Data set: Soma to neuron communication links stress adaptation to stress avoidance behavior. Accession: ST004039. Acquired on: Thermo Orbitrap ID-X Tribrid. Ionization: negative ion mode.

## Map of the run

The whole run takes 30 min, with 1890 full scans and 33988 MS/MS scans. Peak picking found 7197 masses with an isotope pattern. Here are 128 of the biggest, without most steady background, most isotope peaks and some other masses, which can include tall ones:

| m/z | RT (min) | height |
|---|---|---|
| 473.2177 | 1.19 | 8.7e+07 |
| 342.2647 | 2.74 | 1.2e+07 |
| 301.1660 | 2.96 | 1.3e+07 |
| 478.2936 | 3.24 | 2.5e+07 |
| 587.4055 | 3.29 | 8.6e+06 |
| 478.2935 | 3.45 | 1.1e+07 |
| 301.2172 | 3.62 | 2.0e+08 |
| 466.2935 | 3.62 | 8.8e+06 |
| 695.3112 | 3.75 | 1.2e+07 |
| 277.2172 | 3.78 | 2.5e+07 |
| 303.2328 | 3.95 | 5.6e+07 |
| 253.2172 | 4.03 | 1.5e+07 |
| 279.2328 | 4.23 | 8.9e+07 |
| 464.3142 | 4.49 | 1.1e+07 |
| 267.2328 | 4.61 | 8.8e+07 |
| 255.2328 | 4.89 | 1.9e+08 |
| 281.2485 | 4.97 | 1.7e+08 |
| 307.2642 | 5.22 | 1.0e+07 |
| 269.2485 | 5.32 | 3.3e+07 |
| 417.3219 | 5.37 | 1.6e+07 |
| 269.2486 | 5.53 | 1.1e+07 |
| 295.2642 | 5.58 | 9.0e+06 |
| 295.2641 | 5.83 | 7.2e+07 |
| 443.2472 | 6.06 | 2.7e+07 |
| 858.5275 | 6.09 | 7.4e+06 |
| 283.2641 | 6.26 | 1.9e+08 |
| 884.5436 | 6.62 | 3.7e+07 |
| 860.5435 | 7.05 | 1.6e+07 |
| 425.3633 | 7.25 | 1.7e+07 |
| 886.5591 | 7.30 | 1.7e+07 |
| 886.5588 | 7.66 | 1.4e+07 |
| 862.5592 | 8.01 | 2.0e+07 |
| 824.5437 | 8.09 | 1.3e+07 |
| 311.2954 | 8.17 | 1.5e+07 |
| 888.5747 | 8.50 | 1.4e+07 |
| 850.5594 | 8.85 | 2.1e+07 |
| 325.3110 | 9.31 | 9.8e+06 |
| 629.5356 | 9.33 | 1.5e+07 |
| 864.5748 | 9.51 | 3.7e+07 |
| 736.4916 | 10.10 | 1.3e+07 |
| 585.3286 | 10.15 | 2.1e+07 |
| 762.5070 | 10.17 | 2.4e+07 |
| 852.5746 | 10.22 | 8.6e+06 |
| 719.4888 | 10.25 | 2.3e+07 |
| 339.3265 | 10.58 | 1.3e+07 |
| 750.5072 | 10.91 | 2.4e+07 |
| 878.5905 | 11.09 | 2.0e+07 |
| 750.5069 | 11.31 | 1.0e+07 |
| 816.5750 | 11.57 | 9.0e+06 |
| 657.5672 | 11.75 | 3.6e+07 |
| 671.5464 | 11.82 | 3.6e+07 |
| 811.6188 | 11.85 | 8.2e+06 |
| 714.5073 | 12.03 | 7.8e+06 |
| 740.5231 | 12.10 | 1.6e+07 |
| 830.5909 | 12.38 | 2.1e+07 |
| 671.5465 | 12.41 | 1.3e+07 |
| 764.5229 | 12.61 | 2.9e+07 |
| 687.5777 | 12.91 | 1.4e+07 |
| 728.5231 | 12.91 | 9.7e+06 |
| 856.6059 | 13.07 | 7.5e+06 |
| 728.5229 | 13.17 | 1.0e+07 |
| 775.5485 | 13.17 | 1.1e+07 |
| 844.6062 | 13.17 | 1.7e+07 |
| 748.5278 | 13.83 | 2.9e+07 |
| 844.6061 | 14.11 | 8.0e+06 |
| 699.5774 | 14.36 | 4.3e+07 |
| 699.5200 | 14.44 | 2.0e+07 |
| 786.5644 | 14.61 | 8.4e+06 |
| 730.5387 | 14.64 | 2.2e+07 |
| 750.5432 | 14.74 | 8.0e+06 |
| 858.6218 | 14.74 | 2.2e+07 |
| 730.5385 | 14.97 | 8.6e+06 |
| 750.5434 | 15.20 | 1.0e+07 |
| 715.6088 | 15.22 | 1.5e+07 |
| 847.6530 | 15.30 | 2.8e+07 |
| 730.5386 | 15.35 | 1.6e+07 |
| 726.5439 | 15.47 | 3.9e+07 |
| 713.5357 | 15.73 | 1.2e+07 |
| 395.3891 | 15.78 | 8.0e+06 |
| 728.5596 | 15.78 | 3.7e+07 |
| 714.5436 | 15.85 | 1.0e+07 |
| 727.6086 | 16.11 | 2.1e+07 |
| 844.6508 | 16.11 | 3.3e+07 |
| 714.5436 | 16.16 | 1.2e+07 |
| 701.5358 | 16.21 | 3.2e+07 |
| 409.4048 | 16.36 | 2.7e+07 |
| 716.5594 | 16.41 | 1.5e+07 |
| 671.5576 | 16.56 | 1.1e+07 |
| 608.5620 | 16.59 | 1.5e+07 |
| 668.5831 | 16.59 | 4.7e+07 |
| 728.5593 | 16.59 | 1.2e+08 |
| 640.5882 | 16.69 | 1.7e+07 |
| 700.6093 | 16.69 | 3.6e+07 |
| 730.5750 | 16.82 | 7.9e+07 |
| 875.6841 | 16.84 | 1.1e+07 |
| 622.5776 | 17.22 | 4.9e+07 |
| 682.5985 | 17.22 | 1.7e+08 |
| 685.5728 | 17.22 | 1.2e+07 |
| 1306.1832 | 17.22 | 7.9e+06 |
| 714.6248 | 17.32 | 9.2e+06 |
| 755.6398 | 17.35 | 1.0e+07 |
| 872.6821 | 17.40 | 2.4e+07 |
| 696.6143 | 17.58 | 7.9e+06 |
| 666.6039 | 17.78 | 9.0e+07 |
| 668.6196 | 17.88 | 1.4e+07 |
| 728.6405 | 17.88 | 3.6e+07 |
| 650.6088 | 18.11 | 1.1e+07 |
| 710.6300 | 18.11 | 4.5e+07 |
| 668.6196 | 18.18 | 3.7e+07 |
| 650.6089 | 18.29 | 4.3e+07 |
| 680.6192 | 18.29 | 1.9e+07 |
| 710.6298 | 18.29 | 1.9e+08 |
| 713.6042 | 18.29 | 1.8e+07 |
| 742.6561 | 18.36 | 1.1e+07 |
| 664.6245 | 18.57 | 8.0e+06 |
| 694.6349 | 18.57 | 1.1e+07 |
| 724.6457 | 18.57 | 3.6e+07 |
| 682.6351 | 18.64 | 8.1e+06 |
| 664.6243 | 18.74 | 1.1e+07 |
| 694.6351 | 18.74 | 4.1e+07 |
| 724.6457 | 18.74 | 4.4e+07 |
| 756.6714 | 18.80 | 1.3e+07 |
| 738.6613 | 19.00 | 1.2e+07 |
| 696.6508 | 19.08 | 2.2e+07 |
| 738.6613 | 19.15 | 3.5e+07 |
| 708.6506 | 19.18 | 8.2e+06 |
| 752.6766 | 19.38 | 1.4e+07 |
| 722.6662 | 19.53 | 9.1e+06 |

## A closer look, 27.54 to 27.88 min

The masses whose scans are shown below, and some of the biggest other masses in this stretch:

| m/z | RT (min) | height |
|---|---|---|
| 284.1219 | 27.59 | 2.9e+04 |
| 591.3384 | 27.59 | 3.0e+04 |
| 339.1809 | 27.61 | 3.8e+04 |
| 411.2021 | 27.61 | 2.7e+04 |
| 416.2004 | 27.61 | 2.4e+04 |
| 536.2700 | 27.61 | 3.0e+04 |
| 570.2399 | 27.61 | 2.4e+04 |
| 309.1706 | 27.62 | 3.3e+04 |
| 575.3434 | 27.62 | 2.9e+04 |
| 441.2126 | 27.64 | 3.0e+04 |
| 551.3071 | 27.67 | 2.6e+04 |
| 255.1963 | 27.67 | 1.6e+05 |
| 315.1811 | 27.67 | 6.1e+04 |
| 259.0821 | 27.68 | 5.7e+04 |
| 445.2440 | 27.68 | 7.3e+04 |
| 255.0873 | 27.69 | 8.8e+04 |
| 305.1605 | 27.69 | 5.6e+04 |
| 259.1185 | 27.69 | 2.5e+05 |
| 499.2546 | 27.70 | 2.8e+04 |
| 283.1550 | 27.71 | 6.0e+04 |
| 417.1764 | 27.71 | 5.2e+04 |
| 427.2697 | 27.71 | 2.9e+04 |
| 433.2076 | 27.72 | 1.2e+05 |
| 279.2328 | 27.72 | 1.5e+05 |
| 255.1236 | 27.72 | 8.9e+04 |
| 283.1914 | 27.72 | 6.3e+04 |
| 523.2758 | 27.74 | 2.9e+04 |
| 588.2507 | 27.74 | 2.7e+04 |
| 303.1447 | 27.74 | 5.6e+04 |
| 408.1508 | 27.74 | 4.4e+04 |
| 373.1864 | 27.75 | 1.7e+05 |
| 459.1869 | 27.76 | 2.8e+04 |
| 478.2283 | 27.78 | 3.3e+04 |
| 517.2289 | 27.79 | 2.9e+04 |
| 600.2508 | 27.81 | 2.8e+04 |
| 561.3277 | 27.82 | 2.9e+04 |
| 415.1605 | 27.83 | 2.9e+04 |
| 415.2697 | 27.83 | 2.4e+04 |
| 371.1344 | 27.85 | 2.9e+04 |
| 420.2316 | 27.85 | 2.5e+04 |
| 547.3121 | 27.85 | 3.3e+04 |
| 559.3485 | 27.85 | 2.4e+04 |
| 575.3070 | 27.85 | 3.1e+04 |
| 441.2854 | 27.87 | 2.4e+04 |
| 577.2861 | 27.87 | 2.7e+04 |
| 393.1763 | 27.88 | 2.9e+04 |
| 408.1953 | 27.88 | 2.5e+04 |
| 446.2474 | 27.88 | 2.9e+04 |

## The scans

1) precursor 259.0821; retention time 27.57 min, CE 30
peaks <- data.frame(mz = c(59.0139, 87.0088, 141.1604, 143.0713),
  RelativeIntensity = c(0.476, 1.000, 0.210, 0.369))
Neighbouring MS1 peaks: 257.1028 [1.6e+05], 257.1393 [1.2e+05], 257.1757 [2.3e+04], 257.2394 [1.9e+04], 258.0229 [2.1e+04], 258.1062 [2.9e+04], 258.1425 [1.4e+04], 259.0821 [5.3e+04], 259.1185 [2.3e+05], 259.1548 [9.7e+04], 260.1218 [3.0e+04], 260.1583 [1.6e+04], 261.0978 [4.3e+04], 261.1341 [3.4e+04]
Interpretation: C11H15O7-; most likely C11H16O7 as [M-H]-. No structure assigned. The spectrum may be mixed.
Peak formulas, by exact mass: 59.0139 C2H3O2- | 87.0088 C3H3O3- (loss of C8H12O4) | 143.0713 C7H11O3- (loss of C4H4O4)

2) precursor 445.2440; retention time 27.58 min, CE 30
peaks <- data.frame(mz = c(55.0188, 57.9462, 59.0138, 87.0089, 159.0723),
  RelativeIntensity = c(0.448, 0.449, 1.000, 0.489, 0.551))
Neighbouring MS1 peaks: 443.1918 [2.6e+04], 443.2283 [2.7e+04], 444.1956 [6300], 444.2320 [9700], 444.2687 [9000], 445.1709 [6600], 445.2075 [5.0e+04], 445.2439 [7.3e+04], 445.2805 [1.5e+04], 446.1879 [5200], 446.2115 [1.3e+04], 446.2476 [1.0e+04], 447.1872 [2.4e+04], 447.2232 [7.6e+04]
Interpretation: Ion formula probably C22H37O9-. This scan alone may not settle the call.
Peak formulas, by exact mass: 55.0188 C3H3O- | 59.0138 C2H3O2- | 87.0089 C3H3O3-

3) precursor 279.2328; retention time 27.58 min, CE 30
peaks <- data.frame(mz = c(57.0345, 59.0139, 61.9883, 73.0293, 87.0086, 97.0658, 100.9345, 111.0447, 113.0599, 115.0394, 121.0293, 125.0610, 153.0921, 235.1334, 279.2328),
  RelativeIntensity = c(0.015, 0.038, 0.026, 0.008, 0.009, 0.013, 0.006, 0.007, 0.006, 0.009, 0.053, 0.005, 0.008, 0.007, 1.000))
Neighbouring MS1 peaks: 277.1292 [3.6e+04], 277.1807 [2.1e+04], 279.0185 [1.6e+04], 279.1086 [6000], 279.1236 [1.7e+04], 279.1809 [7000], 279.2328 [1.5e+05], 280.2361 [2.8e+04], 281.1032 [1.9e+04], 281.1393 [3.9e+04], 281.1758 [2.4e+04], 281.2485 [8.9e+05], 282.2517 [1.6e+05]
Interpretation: Composition C18H31O2-; not identified further.

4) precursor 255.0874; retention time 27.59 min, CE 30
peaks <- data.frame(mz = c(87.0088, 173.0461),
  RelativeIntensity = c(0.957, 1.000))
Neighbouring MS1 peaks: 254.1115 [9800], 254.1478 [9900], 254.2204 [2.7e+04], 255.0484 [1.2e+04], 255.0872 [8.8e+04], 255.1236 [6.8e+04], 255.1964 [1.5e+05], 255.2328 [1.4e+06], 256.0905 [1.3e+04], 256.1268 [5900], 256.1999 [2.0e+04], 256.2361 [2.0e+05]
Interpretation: Composition C12H15O6-; not identified further.
Peak formulas, by exact mass: 87.0088 C3H3O3- (loss of C9H12O3) | 173.0461 C7H9O5- (loss of C5H6O)

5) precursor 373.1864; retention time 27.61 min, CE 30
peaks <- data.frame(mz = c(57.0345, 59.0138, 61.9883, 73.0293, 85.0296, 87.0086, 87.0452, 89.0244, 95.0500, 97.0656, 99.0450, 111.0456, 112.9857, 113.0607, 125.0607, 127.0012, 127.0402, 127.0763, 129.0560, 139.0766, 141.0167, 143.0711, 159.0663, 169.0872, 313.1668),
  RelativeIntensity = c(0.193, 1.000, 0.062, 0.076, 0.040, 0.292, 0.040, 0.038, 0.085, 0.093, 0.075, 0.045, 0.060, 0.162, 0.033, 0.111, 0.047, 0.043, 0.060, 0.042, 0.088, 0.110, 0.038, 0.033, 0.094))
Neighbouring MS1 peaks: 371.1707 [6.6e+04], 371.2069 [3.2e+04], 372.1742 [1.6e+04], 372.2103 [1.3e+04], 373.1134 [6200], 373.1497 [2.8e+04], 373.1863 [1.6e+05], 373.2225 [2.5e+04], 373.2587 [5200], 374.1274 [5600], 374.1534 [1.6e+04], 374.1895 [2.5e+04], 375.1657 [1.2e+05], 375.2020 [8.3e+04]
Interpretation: Composition C18H29O8-; not identified further.
Peak formulas, by exact mass: 57.0345 C3H5O- | 59.0138 C2H3O2- | 73.0293 C3H5O2- | 87.0086 C3H3O3- | 87.0452 C4H7O2- | 95.0500 C6H7O- | 97.0656 C6H9O- | 99.0450 C5H7O2- | 111.0456 C6H7O2- | 113.0607 C6H9O2- | 127.0402 C6H7O3- | 127.0763 C7H11O2- | 129.0560 C6H9O3- | 139.0766 C8H11O2- | 143.0711 C7H11O3-

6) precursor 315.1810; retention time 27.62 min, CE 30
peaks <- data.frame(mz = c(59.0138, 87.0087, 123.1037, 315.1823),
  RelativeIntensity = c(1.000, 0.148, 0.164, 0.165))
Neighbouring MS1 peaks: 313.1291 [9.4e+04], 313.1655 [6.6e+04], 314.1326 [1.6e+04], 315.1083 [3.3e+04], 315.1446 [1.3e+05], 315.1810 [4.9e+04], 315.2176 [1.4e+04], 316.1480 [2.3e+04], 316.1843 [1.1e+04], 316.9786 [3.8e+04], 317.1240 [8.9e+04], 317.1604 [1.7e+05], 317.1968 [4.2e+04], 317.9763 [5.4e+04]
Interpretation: Composition C16H27O6-; not identified further.
Peak formulas, by exact mass: 59.0138 C2H3O2- | 87.0087 C3H3O3- | 315.1823 C16H27O6- precursor

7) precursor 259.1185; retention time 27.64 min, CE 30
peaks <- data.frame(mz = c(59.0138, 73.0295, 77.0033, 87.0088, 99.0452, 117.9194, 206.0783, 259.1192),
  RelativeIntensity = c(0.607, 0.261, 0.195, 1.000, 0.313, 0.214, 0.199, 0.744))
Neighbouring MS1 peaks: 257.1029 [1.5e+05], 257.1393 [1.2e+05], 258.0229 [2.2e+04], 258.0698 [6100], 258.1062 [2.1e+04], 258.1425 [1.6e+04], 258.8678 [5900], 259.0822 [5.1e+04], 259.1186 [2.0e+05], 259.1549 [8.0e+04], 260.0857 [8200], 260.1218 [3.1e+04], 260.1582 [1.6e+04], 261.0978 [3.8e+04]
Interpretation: Composition C12H19O6-; not identified further.
Peak formulas, by exact mass: 59.0138 C2H3O2- | 73.0295 C3H5O2- (loss of C9H14O4) | 87.0088 C3H3O3- (loss of C9H16O3) | 99.0452 C5H7O2- (loss of C7H12O4) | 259.1192 C12H19O6- precursor

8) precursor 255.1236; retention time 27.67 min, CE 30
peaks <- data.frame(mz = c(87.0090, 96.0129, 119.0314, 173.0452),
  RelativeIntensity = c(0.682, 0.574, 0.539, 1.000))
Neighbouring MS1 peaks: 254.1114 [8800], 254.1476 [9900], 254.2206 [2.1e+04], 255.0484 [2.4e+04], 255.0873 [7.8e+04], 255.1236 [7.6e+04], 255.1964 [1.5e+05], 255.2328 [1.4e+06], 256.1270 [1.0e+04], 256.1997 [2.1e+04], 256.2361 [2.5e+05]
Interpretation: Composition C13H19O5-; not identified further.
Peak formulas, by exact mass: 87.0090 C3H3O3- (loss of C10H16O2) | 173.0452 C7H9O5- (loss of C6H10)

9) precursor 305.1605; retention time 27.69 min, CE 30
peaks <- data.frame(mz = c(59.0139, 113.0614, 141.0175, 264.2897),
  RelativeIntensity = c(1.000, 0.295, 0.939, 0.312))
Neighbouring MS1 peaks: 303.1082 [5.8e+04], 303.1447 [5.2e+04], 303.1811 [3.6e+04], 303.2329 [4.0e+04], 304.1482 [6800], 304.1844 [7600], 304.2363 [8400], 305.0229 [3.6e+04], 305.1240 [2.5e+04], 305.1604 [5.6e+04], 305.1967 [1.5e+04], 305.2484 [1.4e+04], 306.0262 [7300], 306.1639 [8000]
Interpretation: Composition C14H25O7-; not identified further. This ion alone may not settle the call.
Peak formulas, by exact mass: 59.0139 C2H3O2- | 113.0614 C6H9O2- (loss of C8H16O5)

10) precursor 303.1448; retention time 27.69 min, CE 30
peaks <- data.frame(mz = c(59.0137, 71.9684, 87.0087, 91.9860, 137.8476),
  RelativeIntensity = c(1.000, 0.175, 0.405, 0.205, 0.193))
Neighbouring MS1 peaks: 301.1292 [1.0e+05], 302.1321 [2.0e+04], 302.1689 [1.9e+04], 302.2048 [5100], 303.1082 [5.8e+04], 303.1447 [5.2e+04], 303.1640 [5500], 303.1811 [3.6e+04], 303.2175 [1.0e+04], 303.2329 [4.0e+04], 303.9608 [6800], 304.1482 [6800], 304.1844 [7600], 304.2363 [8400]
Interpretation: Ion formula probably C14H23O7-. The spectrum may be mixed.
Peak formulas, by exact mass: 59.0137 C2H3O2- | 87.0087 C3H3O3-

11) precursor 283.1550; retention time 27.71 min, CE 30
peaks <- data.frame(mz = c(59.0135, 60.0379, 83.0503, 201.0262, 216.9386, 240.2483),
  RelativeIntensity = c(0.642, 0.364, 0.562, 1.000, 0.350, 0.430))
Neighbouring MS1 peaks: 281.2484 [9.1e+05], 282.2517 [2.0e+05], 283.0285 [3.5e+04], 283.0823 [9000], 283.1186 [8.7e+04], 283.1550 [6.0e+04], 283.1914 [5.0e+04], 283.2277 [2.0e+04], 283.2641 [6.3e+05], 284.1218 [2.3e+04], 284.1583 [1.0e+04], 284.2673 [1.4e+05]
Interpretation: Ion formula probably C15H23O5-. This scan alone may not settle the call. The spectrum may be mixed.

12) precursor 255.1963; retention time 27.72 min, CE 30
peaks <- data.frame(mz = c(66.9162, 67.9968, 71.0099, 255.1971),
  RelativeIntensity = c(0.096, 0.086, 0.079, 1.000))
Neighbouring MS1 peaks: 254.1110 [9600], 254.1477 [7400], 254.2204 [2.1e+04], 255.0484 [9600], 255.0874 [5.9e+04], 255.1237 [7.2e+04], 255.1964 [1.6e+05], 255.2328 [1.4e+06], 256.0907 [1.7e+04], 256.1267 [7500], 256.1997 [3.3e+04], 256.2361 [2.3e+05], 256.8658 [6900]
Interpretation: Composition C15H27O3-; not identified further. This scan alone may not settle the call. The spectrum may be mixed.

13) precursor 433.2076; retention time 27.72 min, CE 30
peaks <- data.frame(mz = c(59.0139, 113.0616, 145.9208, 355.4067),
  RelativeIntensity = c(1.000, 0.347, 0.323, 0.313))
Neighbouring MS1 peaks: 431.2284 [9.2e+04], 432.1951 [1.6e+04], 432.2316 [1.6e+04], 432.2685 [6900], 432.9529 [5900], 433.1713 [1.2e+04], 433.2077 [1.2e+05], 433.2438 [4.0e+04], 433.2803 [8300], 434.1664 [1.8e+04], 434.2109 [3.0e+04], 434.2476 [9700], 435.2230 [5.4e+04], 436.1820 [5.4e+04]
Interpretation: Ion formula probably C20H33O10-.
Peak formulas, by exact mass: 59.0139 C2H3O2- | 113.0616 C6H9O2-

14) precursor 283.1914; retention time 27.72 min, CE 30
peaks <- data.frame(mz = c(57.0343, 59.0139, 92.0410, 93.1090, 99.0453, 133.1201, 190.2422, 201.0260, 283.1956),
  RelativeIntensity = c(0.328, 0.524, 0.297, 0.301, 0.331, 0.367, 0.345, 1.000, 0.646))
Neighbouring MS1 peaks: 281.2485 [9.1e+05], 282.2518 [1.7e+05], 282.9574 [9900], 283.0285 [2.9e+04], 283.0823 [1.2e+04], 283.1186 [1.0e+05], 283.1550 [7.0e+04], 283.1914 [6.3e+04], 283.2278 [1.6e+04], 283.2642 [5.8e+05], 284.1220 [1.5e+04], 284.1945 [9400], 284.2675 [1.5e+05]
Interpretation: Composition C16H27O4-; not identified further. This scan alone may not settle the call. The spectrum may be mixed.

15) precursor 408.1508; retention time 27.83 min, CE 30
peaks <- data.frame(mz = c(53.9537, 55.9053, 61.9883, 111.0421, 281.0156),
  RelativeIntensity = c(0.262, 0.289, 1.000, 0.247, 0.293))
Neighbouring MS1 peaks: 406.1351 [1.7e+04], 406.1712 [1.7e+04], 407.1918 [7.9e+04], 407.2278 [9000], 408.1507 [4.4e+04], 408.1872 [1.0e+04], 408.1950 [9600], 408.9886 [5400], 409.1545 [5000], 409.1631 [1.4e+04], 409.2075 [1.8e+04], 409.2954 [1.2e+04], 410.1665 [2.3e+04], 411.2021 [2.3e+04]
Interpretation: Tentative formulas, best first: C16H26NO11-, score 0.68.

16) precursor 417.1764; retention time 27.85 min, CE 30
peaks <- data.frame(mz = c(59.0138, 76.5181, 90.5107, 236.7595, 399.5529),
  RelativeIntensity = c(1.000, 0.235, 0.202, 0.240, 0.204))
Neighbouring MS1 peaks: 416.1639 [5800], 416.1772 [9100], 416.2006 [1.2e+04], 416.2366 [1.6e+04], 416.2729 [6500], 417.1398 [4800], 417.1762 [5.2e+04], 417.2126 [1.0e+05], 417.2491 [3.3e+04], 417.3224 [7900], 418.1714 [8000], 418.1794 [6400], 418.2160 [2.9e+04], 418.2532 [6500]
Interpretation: Composition C19H29O10-; not identified further. This scan alone may not settle the call. The spectrum may be mixed.
Peak formulas, by exact mass: 59.0138 C2H3O2-

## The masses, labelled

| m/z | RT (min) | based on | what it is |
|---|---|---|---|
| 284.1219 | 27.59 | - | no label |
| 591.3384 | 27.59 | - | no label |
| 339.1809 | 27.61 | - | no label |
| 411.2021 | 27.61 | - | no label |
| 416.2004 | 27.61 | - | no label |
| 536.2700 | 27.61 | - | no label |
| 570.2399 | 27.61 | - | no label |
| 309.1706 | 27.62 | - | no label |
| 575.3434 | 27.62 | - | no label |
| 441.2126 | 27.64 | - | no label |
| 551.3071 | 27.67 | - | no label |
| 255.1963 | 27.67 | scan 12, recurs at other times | probably C15H27O3- (the spectrum may be mixed) (perhaps background, or a peak's tail) |
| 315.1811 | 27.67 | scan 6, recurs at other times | C16H27O6- (perhaps background, or a peak's tail) |
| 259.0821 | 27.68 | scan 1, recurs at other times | probably C11H16O7 [M-H]- (the spectrum may be mixed) (perhaps background, or a peak's tail) |
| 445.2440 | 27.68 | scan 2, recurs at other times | tentatively C22H37O9- (perhaps background, or a peak's tail) |
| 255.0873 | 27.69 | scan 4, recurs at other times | C12H15O6- (perhaps background, or a peak's tail) |
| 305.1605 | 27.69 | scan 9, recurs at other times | probably C14H25O7- (perhaps background, or a peak's tail) |
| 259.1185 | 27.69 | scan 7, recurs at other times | C12H19O6- (perhaps background, or a peak's tail) |
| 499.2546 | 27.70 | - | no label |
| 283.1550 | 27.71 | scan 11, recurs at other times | tentatively C15H23O5- (the spectrum may be mixed) (perhaps background, or a peak's tail) |
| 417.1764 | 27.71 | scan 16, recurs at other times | probably C19H29O10- (the spectrum may be mixed) (perhaps background, or a peak's tail) |
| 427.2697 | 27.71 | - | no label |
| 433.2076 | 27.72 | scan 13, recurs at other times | tentatively C20H33O10- (perhaps background, or a peak's tail) |
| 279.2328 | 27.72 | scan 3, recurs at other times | probably C18H31O2- (perhaps background, or a peak's tail) |
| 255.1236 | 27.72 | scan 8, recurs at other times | C13H19O5- (perhaps background, or a peak's tail) |
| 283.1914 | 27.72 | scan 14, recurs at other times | probably C16H27O4- (the spectrum may be mixed) (perhaps background, or a peak's tail) |
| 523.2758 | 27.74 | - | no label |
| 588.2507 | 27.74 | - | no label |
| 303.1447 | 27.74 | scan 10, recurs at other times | tentatively C14H23O7- (the spectrum may be mixed) (perhaps background, or a peak's tail) |
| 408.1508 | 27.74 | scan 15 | no label |
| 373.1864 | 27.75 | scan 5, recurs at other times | C18H29O8- (perhaps background, or a peak's tail) |
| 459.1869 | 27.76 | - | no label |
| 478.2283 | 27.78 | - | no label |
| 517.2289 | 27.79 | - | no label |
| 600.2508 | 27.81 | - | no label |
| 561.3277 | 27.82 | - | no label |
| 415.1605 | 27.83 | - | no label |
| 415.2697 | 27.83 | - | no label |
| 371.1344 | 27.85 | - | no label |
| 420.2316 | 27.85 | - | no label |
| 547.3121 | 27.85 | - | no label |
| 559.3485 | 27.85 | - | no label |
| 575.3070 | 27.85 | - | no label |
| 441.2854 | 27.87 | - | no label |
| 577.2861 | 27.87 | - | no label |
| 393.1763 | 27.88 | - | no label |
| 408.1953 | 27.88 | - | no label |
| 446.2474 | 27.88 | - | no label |